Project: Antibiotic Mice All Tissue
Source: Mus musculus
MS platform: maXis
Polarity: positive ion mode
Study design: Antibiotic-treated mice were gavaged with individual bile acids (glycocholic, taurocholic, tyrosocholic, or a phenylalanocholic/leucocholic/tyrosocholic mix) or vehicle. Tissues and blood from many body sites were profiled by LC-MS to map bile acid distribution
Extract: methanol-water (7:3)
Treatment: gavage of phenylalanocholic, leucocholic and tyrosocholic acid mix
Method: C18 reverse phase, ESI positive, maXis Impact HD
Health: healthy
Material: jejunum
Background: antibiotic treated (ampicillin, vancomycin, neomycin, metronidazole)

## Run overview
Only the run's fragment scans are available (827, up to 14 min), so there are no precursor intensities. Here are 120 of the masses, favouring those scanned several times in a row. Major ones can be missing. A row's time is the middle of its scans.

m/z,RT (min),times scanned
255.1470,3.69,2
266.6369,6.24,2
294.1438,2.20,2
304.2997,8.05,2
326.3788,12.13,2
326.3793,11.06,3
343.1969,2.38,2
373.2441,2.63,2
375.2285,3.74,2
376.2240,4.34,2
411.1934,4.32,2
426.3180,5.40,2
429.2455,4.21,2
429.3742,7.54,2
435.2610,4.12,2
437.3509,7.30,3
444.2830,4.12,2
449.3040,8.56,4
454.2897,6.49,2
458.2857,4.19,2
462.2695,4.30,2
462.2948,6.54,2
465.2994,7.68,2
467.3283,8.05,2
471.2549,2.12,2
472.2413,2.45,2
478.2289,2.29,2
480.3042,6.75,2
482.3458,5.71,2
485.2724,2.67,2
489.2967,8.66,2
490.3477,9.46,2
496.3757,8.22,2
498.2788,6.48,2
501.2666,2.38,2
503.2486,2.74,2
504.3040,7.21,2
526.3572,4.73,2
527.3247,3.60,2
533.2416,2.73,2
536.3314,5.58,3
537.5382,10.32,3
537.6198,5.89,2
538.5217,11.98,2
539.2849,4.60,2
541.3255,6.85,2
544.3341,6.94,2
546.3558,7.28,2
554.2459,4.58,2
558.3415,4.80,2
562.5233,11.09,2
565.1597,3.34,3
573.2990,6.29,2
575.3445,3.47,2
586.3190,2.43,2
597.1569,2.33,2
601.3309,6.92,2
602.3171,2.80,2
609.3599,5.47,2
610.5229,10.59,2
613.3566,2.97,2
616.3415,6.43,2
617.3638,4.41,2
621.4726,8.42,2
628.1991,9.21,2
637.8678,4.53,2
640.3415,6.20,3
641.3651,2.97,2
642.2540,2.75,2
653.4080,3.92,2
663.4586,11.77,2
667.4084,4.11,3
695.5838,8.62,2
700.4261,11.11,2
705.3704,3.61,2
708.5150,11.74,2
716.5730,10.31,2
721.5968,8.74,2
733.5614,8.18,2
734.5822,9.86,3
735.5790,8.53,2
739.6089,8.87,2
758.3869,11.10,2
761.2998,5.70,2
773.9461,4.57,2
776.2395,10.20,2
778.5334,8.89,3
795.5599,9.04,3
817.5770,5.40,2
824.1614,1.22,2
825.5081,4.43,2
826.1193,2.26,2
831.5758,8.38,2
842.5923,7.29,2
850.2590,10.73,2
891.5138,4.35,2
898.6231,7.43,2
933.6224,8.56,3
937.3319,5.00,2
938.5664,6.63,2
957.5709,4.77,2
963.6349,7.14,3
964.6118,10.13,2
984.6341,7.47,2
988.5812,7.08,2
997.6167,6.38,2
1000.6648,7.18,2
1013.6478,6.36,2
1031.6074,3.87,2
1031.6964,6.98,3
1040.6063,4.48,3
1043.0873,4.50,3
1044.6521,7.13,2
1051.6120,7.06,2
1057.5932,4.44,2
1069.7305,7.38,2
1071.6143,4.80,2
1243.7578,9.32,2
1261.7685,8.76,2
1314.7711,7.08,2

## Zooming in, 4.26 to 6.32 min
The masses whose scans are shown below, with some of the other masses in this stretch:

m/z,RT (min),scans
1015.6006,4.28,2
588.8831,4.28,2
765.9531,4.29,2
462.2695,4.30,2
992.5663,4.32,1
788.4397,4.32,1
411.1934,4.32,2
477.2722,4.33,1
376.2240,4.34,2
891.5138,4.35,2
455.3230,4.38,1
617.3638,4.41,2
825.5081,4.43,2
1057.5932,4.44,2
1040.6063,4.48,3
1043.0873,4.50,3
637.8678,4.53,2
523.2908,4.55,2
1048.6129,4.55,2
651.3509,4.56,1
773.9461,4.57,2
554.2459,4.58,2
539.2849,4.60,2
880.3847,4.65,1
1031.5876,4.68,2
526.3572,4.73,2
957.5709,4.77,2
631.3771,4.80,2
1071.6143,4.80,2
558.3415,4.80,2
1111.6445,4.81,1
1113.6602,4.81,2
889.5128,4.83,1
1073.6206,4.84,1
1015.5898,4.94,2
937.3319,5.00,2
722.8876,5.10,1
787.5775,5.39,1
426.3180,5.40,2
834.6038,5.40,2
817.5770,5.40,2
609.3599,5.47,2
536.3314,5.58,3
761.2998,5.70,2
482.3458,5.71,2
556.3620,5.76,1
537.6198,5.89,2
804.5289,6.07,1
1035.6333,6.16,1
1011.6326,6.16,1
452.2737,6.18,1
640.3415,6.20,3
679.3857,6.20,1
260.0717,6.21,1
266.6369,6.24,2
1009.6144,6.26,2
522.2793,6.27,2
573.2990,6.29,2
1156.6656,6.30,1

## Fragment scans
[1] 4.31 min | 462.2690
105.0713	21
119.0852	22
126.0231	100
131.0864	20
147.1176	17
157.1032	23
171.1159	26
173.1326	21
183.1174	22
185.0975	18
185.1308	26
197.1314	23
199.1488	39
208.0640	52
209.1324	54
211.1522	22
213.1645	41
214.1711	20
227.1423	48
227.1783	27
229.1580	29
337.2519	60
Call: Ion formula probably C26H40NO4S+. Confidence 0.64.
Annotated peaks: m/z 105.0713 C8H9+; m/z 119.0852 C9H11+; m/z 126.0231 C2H8NO3S+; m/z 131.0864 C10H11+; m/z 147.1176 C11H15+; m/z 157.1032 C9H17S+; m/z 171.1159 C13H15+; m/z 173.1326 C13H17+; m/z 183.1174 C14H15+; m/z 185.1308 C14H17+; m/z 197.1314 C15H17+; m/z 199.1488 C15H19+; m/z 208.0640 C7H14NO4S+; m/z 209.1324 C16H17+; m/z 211.1522 C13H23S+; m/z 213.1645 C16H21+; m/z 227.1423 C16H19O+; m/z 227.1783 C17H23+; m/z 229.1580 C16H21O+

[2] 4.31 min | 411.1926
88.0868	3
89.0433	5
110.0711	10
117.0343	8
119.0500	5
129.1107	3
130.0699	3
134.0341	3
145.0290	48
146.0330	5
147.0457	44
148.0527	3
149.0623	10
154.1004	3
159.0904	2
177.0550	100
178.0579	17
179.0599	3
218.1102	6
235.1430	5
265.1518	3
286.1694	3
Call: Tentatively COc1cc(C=CC(=O)NCCCCNC(=O)C=Cc2ccc(O)cc2)ccc1O (C23H26N2O5, [M+H]+). A better scan would help confirm this. Confidence 0.61.
Annotated peaks: m/z 117.0343 C8H5O+; m/z 119.0500 C8H7O+; m/z 145.0290 C9H5O2+; m/z 147.0457 C9H7O2+; m/z 177.0550 C10H9O3+; m/z 235.1430 C13H19N2O2+ (loss of C10H8O3)
Ranked candidates for C23H26N2O5 [M+H]+: COc1cc(C=CC(=O)NCCCCNC(=O)C=Cc2ccc(O)cc2)ccc1O (0.61); not listed (0.39)

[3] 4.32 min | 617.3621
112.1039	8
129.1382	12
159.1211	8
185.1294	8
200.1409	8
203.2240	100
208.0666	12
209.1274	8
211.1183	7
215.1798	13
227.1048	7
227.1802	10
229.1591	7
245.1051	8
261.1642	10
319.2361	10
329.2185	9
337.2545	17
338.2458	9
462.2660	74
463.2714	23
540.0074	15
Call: C31H49N6O7+; most likely C31H48N6O7 as [M+H]+. No structure assigned. A better scan would help confirm this. Confidence 0.83.
Annotated peaks: m/z 129.1382 C7H17N2+; m/z 185.1294 C9H17N2O2+; m/z 203.2240 C10H27N4+; m/z 209.1274 C11H17N2O2+; m/z 215.1798 C16H23+; m/z 227.1802 C17H23+; m/z 229.1591 C16H21O+

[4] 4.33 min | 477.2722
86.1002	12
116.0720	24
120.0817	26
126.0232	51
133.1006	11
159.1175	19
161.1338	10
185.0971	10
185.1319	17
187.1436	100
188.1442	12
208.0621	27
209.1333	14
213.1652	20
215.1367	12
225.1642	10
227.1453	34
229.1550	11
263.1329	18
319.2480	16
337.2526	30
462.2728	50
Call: C24H37N4O6+; most likely C24H36N4O6 as [M+H]+. No structure assigned. A better scan would help confirm this. Confidence 0.80.
Annotated peaks: m/z 116.0720 C5H10NO2+; m/z 120.0817 C8H10N+; m/z 133.1006 C10H13+; m/z 159.1175 C12H15+; m/z 161.1338 C12H17+; m/z 185.0971 C13H13O+; m/z 185.1319 C14H17+; m/z 187.1436 C9H19N2O2+; m/z 208.0621 C10H10NO4+; m/z 209.1333 C16H17+; m/z 213.1652 C16H21+; m/z 215.1367 C10H19N2O3+; m/z 225.1642 C17H21+; m/z 227.1453 C16H19O+; m/z 229.1550 C11H21N2O3+; m/z 263.1329 C9H19N4O5+
Ranked candidates for C24H36N4O6 [M+H]+: CC(C)CC(NC(=O)C(N)C(C)O)C(=O)NC(Cc1ccccc1)C(=O)N1CCCC1C(=O)O (in silico) (0.05); CCC(C)C(NC(=O)C(N)C(C)O)C(=O)NC(Cc1ccccc1)C(=O)N1CCCC1C(=O)O (in silico) (0.05); not listed (0.90)

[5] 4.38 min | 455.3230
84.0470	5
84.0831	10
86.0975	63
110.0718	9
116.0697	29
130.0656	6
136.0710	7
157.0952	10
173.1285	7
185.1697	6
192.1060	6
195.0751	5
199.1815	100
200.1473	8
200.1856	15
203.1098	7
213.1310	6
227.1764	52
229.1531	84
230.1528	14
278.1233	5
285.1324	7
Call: C23H43N4O5+; most likely C23H42N4O5 as [M+H]+. No structure assigned. Confidence 0.92.
Annotated peaks: m/z 86.0975 C5H12N+; m/z 110.0718 C5H8N3+; m/z 116.0697 C5H10NO2+; m/z 130.0656 C9H8N+; m/z 136.0710 C3H10N3O3+; m/z 173.1285 C8H17N2O2+; m/z 195.0751 C9H11N2O3+; m/z 199.1815 C11H23N2O+; m/z 227.1764 C12H23N2O2+; m/z 229.1531 C11H21N2O3+; m/z 230.1528 C15H20NO+

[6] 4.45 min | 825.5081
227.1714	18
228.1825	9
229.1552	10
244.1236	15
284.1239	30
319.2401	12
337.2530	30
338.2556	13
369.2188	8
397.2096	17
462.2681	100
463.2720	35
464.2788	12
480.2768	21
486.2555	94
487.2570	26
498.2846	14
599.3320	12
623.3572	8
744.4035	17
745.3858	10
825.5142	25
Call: Ion formula probably C39H69N8O11+. A better scan would help confirm this. Confidence 0.67.
Annotated peaks: m/z 227.1714 C8H19N8+; m/z 228.1825 C10H22N5O+; m/z 229.1552 C11H21N2O3+; m/z 244.1236 C5H18N5O6+; m/z 825.5142 C39H69N8O11+ (precursor)

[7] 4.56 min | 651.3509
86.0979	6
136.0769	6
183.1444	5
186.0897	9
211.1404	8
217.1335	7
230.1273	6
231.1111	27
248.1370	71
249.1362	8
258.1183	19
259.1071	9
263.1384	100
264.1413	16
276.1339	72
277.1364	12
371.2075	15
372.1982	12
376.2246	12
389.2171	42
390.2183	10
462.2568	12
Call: C34H47N6O7+; most likely C34H46N6O7 as [M+H]+. No structure assigned. Confidence 0.94. Likely class: Polypeptides.
Annotated peaks: m/z 86.0979 C5H12N+; m/z 136.0769 C8H10NO+; m/z 211.1404 C6H19N4O4+; m/z 217.1335 C13H17N2O+; m/z 258.1183 C9H16N5O4+; m/z 259.1071 C14H15N2O3+; m/z 263.1384 C14H19N2O3+; m/z 276.1339 C14H18N3O3+

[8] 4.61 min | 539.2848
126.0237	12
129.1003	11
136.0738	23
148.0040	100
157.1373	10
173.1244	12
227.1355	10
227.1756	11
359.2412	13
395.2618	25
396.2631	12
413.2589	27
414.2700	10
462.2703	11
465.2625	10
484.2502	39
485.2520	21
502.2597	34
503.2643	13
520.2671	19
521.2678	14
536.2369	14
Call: [M+Na]+ of C26H45NO7S; a weak lead is Taurocholic acid, CC(CCC(=O)NCCS(=O)(=O)O)C1CCC2C3C(O)CC4CC(O)CCC4(C)C3CC(O)C12C or something close to it. What was isolated is the M+1 isotope of that ion. Confidence 0.64.

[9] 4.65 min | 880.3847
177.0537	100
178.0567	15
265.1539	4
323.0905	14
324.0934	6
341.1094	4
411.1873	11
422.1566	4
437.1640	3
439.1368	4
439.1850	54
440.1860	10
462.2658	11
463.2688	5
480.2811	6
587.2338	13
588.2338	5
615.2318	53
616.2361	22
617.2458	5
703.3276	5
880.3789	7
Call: Ion formula probably C48H55N4O12+. What was isolated is the M+1 isotope of that ion. Confidence 0.51.

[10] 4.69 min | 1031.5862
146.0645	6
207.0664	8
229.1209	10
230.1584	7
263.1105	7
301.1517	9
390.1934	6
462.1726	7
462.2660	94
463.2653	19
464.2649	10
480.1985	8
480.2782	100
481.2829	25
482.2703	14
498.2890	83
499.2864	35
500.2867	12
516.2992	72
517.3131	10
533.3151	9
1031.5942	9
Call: Ion formula probably C52H91N2O14S2+. Confidence 0.84.
Annotated peaks: m/z 146.0645 C6H12NOS+; m/z 230.1584 C12H24NOS+; m/z 1031.5942 C52H91N2O14S2+ (precursor)

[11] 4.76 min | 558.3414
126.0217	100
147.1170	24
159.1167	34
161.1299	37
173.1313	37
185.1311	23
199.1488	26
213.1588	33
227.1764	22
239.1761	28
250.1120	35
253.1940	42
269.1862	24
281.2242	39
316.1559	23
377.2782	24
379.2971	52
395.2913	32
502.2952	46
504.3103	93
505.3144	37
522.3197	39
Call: [M+H]+ of C29H51NO7S; a weak lead is CC(CCCC(C)C1CCC2C3C(O)CC4CC(O)CCC4(C)C3CC(O)C12C)C(=O)NCCS(=O)(=O)O or something close to it. Confidence 0.52. Likely class: Steroids and steroid derivatives.
Annotated peaks: m/z 126.0217 C2H8NO3S+; m/z 147.1170 C11H15+; m/z 159.1167 C12H15+; m/z 173.1313 C13H17+; m/z 185.1311 C14H17+; m/z 199.1488 C15H19+; m/z 250.1120 C10H20NO4S+; m/z 253.1940 C19H25+; m/z 281.2242 C21H29+; m/z 316.1559 C15H26NO4S+; m/z 379.2971 C27H39O+; m/z 395.2913 C27H39O2+; m/z 504.3103 C29H46NO4S+ (loss of 3 H2O); m/z 522.3197 C29H48NO5S+ (loss of 2 H2O)
Ranked candidates for C29H51NO7S [M+H]+: CC(CCCC(C)C1CCC2C3C(O)CC4CC(O)CCC4(C)C3CC(O)C12C)C(=O)NCCS(=O)(=O)O (0.44); not listed (0.56)

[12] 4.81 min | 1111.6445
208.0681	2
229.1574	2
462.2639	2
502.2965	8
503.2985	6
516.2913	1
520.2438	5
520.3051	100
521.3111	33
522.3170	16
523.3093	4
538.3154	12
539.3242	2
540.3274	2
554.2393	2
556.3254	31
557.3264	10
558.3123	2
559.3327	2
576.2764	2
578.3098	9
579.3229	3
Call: Ion formula probably C58H99N2O14S2+. Another ion of the same compound would help confirm this. Much of the strong signal is not assigned to this ion.

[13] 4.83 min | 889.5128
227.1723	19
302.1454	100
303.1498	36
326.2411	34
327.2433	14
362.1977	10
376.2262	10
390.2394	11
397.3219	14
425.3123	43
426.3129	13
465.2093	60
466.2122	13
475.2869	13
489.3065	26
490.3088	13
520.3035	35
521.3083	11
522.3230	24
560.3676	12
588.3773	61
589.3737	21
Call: [M+H]+ of C47H68N8O9; a weak lead is CC(C)CC(N)C(=O)NC(CC(C)C)C(=O)NC(C(=O)NC(C(=O)NC(Cc1ccc(O)cc1)C(=O)N1CCCC1C(=O)NC(Cc1c[nH]c2ccccc12)C(=O)O)C(C)C)C(C)C or something close to it. Confidence 0.63.
Annotated peaks: m/z 227.1723 C8H19N8+

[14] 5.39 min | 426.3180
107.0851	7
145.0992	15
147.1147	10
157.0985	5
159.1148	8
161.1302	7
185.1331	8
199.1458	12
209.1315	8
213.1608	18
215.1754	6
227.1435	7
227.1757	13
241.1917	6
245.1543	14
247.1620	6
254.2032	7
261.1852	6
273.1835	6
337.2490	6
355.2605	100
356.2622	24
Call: cholic acid, CC(CCC(=O)O)C1CCC2C3C(O)CC4CC(O)CCC4(C)C3CC(O)C12C or a close isomer (C24H40O5, [M+NH4]+). Confidence 0.96.
Annotated peaks: m/z 107.0851 C8H11+; m/z 185.1331 C14H17+; m/z 199.1458 C15H19+; m/z 209.1315 C16H17+; m/z 227.1435 C16H19O+; m/z 337.2490 C24H33O+; m/z 355.2605 C24H35O2+
Ranked candidates for C24H40O5 [M+NH4]+: cholic acid, CC(CCC(=O)O)C1CCC2C3C(O)CC4CC(O)CCC4(C)C3CC(O)C12C (0.44); Muricholic acid, CC(CCC(=O)O)C1CCC2C3C(O)C(O)C4CC(O)CCC4(C)C3CCC12C (0.10); CC(CCC(=O)O)C1C(O)CC2C3C(O)CC4CCCCC4(C)C3CC(O)C21C (0.07); CC(CCC(=O)O)C1CC(O)C2C3CCC4CC(O)CCC4(C)C3C(O)CC12C (0.05); 1,3,12-Trihydroxycholan-24-oic acid, CC(CCC(=O)O)C1CCC2C3CCC4CC(O)CC(O)C4(C)C3CC(O)C12C (0.04); not listed (0.30)

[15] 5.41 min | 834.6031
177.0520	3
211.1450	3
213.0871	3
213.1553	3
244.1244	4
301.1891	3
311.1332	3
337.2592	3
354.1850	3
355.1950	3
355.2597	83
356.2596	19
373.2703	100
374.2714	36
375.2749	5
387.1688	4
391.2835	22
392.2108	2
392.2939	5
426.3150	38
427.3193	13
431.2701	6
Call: Comes out with scan 14, and together they fit one molecule, C24H40O5, as [M+NH4]+ there and [2M+NH4]+ here. That would make the ion C48H84NO10+.
Annotated peaks: m/z 355.2597 C24H35O2+; m/z 356.2596 C23H34NO2+; m/z 373.2703 C24H37O3+; m/z 391.2835 C24H39O4+; m/z 392.2939 C27H38NO+; m/z 426.3150 C31H40N+; m/z 431.2701 C33H35+

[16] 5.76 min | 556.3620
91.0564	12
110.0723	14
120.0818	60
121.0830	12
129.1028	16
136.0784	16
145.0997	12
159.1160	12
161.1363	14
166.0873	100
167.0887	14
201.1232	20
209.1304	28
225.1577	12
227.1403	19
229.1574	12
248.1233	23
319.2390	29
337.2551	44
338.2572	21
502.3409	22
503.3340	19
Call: [M+H]+ of C33H49NO6; probably Phe-CA, CC(CCC(=O)NC(Cc1ccccc1)C(=O)O)C1CCC2C3C(O)CC4CC(O)CCC4(C)C3CC(O)C12C or a near isomer. Confidence 0.76.
Annotated peaks: m/z 120.0818 C8H10N+; m/z 145.0997 C11H13+; m/z 159.1160 C12H15+; m/z 166.0873 C9H12NO2+; m/z 209.1304 C16H17+; m/z 227.1403 C16H19O+; m/z 229.1574 C16H21O+; m/z 319.2390 C24H31+; m/z 503.3340 C30H47O6+ (loss of C3H3N)
Ranked candidates for C33H49NO6 [M+H]+: Phe-CA, CC(CCC(=O)NC(Cc1ccccc1)C(=O)O)C1CCC2C3C(O)CC4CC(O)CCC4(C)C3CC(O)C12C (0.47); COC(=O)C(NC(=O)CCC(C)C1CCC2C3C(O)CC4CC(O)CCC4(C)C3CC(O)C12C)c1ccccc1 (0.15); CC(CCC(=O)NCC(=O)OCc1ccccc1)C1CCC2C3C(O)CC4CC(O)CCC4(C)C3CC(O)C12C (0.07); not listed (0.31)

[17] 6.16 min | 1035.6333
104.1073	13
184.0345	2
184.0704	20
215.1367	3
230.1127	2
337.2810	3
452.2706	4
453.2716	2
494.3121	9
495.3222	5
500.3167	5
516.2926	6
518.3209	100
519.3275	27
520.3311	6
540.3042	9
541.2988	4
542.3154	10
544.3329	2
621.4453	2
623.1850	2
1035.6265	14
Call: Ion formula probably C52H97N2O14P2+. Confidence 0.76.
Annotated peaks: m/z 104.1073 C5H14NO+

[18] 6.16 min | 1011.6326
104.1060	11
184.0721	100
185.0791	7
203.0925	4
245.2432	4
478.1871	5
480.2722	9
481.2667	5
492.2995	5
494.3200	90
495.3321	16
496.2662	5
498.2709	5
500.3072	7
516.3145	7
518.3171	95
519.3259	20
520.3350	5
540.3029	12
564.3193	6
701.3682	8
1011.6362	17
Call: Tentatively the lipid LPC 17:2 (C25H48NO7P, [2M+H]+). Another ion of the same compound would help confirm this. Confidence 0.73.
Annotated peaks: m/z 104.1060 C5H14NO+; m/z 184.0721 C5H15NO4P+; m/z 185.0791 C9H13O4+; m/z 1011.6362 C50H97N2O14P2+ (precursor)

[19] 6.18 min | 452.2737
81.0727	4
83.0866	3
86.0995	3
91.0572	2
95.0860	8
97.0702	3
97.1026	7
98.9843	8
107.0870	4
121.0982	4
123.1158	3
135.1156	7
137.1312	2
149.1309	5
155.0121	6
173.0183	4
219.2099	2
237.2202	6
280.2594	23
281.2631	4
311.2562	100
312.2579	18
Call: Ion formula probably C21H43NO7P+. A better scan would help confirm this. Confidence 0.82.
Annotated peaks: m/z 95.0860 C7H11+; m/z 97.1026 C7H13+; m/z 98.9843 H4O4P+; m/z 135.1156 C10H15+; m/z 149.1309 C11H17+; m/z 237.2202 C16H29O+; m/z 311.2562 C19H35O3+ (loss of C2H8NO4P)

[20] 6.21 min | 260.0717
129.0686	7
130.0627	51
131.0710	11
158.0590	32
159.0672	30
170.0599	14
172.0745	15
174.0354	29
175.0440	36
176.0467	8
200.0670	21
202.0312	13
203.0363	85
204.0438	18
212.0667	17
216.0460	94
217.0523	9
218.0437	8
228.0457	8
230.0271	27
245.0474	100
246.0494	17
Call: C14H14NO2S+; most likely C14H13NO2S as [M+H]+. No structure assigned. Confidence 0.84.
Annotated peaks: m/z 129.0686 C10H9+ (loss of C4H5NO2S); m/z 158.0590 C10H8NO+ (loss of C4H6OS); m/z 170.0599 C11H8NO+ (loss of C3H6OS); m/z 172.0745 C11H10NO+ (loss of C3H4OS); m/z 202.0312 C11H8NOS+ (loss of C3H6O); m/z 216.0460 C12H10NOS+ (loss of C2H4O); m/z 228.0457 C13H10NOS+ (loss of CH4O); m/z 230.0271 C12H8NO2S+ (loss of C2H6)

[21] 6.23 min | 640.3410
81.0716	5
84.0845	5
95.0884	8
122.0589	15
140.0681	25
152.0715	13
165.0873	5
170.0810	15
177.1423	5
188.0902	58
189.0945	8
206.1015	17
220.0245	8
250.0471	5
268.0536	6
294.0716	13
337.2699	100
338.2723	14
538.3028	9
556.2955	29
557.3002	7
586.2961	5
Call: Ion formula probably C29H55NO12P+. A better scan would help confirm this. Confidence 0.70.
Annotated peaks: m/z 81.0716 C6H9+; m/z 122.0589 C7H8NO+; m/z 152.0715 C8H10NO2+; m/z 170.0810 C8H12NO3+; m/z 188.0902 C8H14NO4+; m/z 206.1015 C8H16NO5+; m/z 220.0245 C10H6NO5+; m/z 294.0716 C10H17NO7P+; m/z 337.2699 C21H37O3+; m/z 586.2961 C25H49NO12P+ (loss of C4H6)
Ranked candidates for C29H54NO12P [M+H]+: CCCCCC=CCC=CCCCCCCCC(=O)OCC(O)COP(=O)(O)OCCNCC1(O)OCC(O)C(O)C1O (0.10); Hexosyl LPE 18:2, CCCCCC=CCC=CCCCCCCCC(=O)OC(CO)COP(=O)(O)OCCNC1OC(CO)C(O)C(O)C1O (0.09); CCCCCC=CCC=CCCCCCCCC(=O)OC(CO)COP(=O)(O)OCCNCC1(O)OCC(O)C(O)C1O (0.03); not listed (0.78)

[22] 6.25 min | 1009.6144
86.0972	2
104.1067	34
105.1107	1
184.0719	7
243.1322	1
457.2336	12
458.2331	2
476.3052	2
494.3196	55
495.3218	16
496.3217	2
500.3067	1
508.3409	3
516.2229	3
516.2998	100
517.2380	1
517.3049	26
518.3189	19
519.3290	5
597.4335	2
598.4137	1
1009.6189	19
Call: Ion formula probably C48H96N2NaO14P2+. Confidence 0.54.
Annotated peaks: m/z 104.1067 C5H14NO+; m/z 1009.6189 C48H96N2NaO14P2+ (precursor)

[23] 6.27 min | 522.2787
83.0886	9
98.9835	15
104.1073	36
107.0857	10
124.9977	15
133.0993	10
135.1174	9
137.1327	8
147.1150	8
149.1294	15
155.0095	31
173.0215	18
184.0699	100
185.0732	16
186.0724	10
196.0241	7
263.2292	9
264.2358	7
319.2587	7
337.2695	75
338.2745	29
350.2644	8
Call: Ion formula probably C24H45NO9P+. A better scan would help confirm this.

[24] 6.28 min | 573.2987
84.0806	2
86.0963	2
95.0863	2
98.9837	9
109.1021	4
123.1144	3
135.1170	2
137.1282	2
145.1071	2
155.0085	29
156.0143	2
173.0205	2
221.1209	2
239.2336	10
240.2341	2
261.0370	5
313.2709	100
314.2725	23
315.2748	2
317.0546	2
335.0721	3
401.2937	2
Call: Likely the lipid LPI 16:0 (C25H49O12P, [M+H]+). Confidence 0.72.
Annotated peaks: m/z 98.9837 H4O4P+; m/z 109.1021 C8H13+; m/z 155.0085 C3H8O5P+; m/z 313.2709 C19H37O3+

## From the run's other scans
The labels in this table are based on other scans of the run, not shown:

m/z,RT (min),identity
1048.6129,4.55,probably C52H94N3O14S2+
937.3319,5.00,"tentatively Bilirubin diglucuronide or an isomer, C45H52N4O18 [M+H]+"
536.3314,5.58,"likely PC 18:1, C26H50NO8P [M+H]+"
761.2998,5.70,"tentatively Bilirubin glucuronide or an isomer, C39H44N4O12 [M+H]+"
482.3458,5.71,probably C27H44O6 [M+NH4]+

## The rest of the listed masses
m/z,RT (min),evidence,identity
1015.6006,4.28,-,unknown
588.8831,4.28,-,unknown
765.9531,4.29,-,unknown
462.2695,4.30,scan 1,tentatively C26H40NO4S+
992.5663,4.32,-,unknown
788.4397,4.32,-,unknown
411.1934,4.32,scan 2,"tentatively COc1cc(C=CC(=O)NCCCCNC(=O)C=Cc2ccc(O)cc2)ccc1O, C23H26N2O5 [M+H]+"
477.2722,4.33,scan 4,probably C24H36N4O6 [M+H]+
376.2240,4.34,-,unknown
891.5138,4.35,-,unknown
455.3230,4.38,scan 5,probably C23H42N4O5 [M+H]+
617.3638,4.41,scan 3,probably C31H48N6O7 [M+H]+
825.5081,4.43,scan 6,tentatively C39H69N8O11+
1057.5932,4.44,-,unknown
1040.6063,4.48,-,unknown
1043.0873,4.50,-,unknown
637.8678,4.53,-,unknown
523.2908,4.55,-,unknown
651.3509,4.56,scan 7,probably C34H46N6O7 [M+H]+
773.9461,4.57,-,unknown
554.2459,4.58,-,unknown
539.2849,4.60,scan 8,perhaps an isotope peak of C26H45NNaO7S+
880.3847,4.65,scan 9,perhaps an isotope peak of C48H55N4O12+
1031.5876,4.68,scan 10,tentatively C52H91N2O14S2+
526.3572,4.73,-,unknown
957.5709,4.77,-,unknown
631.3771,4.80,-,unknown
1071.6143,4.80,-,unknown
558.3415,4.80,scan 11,"tentatively CC(CCCC(C)C1CCC2C3C(O)CC4CC(O)CCC4(C)C3CC(O)C12C)C(=O)NCCS(=O)(=O)O or an isomer, C29H51NO7S [M+H]+"
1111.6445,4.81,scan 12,tentatively C58H99N2O14S2+ (the spectrum may be mixed)
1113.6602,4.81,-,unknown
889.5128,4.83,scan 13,"tentatively CC(C)CC(N)C(=O)NC(CC(C)C)C(=O)NC(C(=O)NC(C(=O)NC(Cc1ccc(O)cc1)C(=O)N1CCCC1C(=O)NC(Cc1c[nH]c2ccccc12)C(=O)O)C(C)C)C(C)C or an isomer, C47H68N8O9 [M+H]+"
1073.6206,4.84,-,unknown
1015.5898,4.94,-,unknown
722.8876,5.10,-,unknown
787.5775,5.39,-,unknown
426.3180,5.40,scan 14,"cholic acid or an isomer, C24H40O5 [M+NH4]+"
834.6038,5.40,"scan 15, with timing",probably [2M+NH4]+ of the molecule that gives 426.3180 (cholic acid or an isomer)
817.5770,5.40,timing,probably [2M+H]+ of the molecule that gives 426.3180 (cholic acid or an isomer)
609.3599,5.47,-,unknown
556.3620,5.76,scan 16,"likely Phe-CA or an isomer, C33H49NO6 [M+H]+"
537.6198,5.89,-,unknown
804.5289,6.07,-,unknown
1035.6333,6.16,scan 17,tentatively C52H97N2O14P2+
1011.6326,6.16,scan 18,"tentatively LPC 17:2, C25H48NO7P [2M+H]+"
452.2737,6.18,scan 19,tentatively C21H43NO7P+
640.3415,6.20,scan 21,tentatively C29H55NO12P+
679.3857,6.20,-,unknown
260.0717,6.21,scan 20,probably C14H13NO2S [M+H]+
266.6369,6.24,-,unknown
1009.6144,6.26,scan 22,tentatively C48H96N2NaO14P2+
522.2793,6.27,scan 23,tentatively C24H45NO9P+
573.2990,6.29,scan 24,"likely LPI 16:0, C25H49O12P [M+H]+"
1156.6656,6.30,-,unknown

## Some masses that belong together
- At 5.40 min, 3 masses probably come from one molecule, cholic acid or an isomer (C24H40O5): 426.3180 [M+NH4]+, 817.5770 [2M+H]+ and 834.6038 [2M+NH4]+.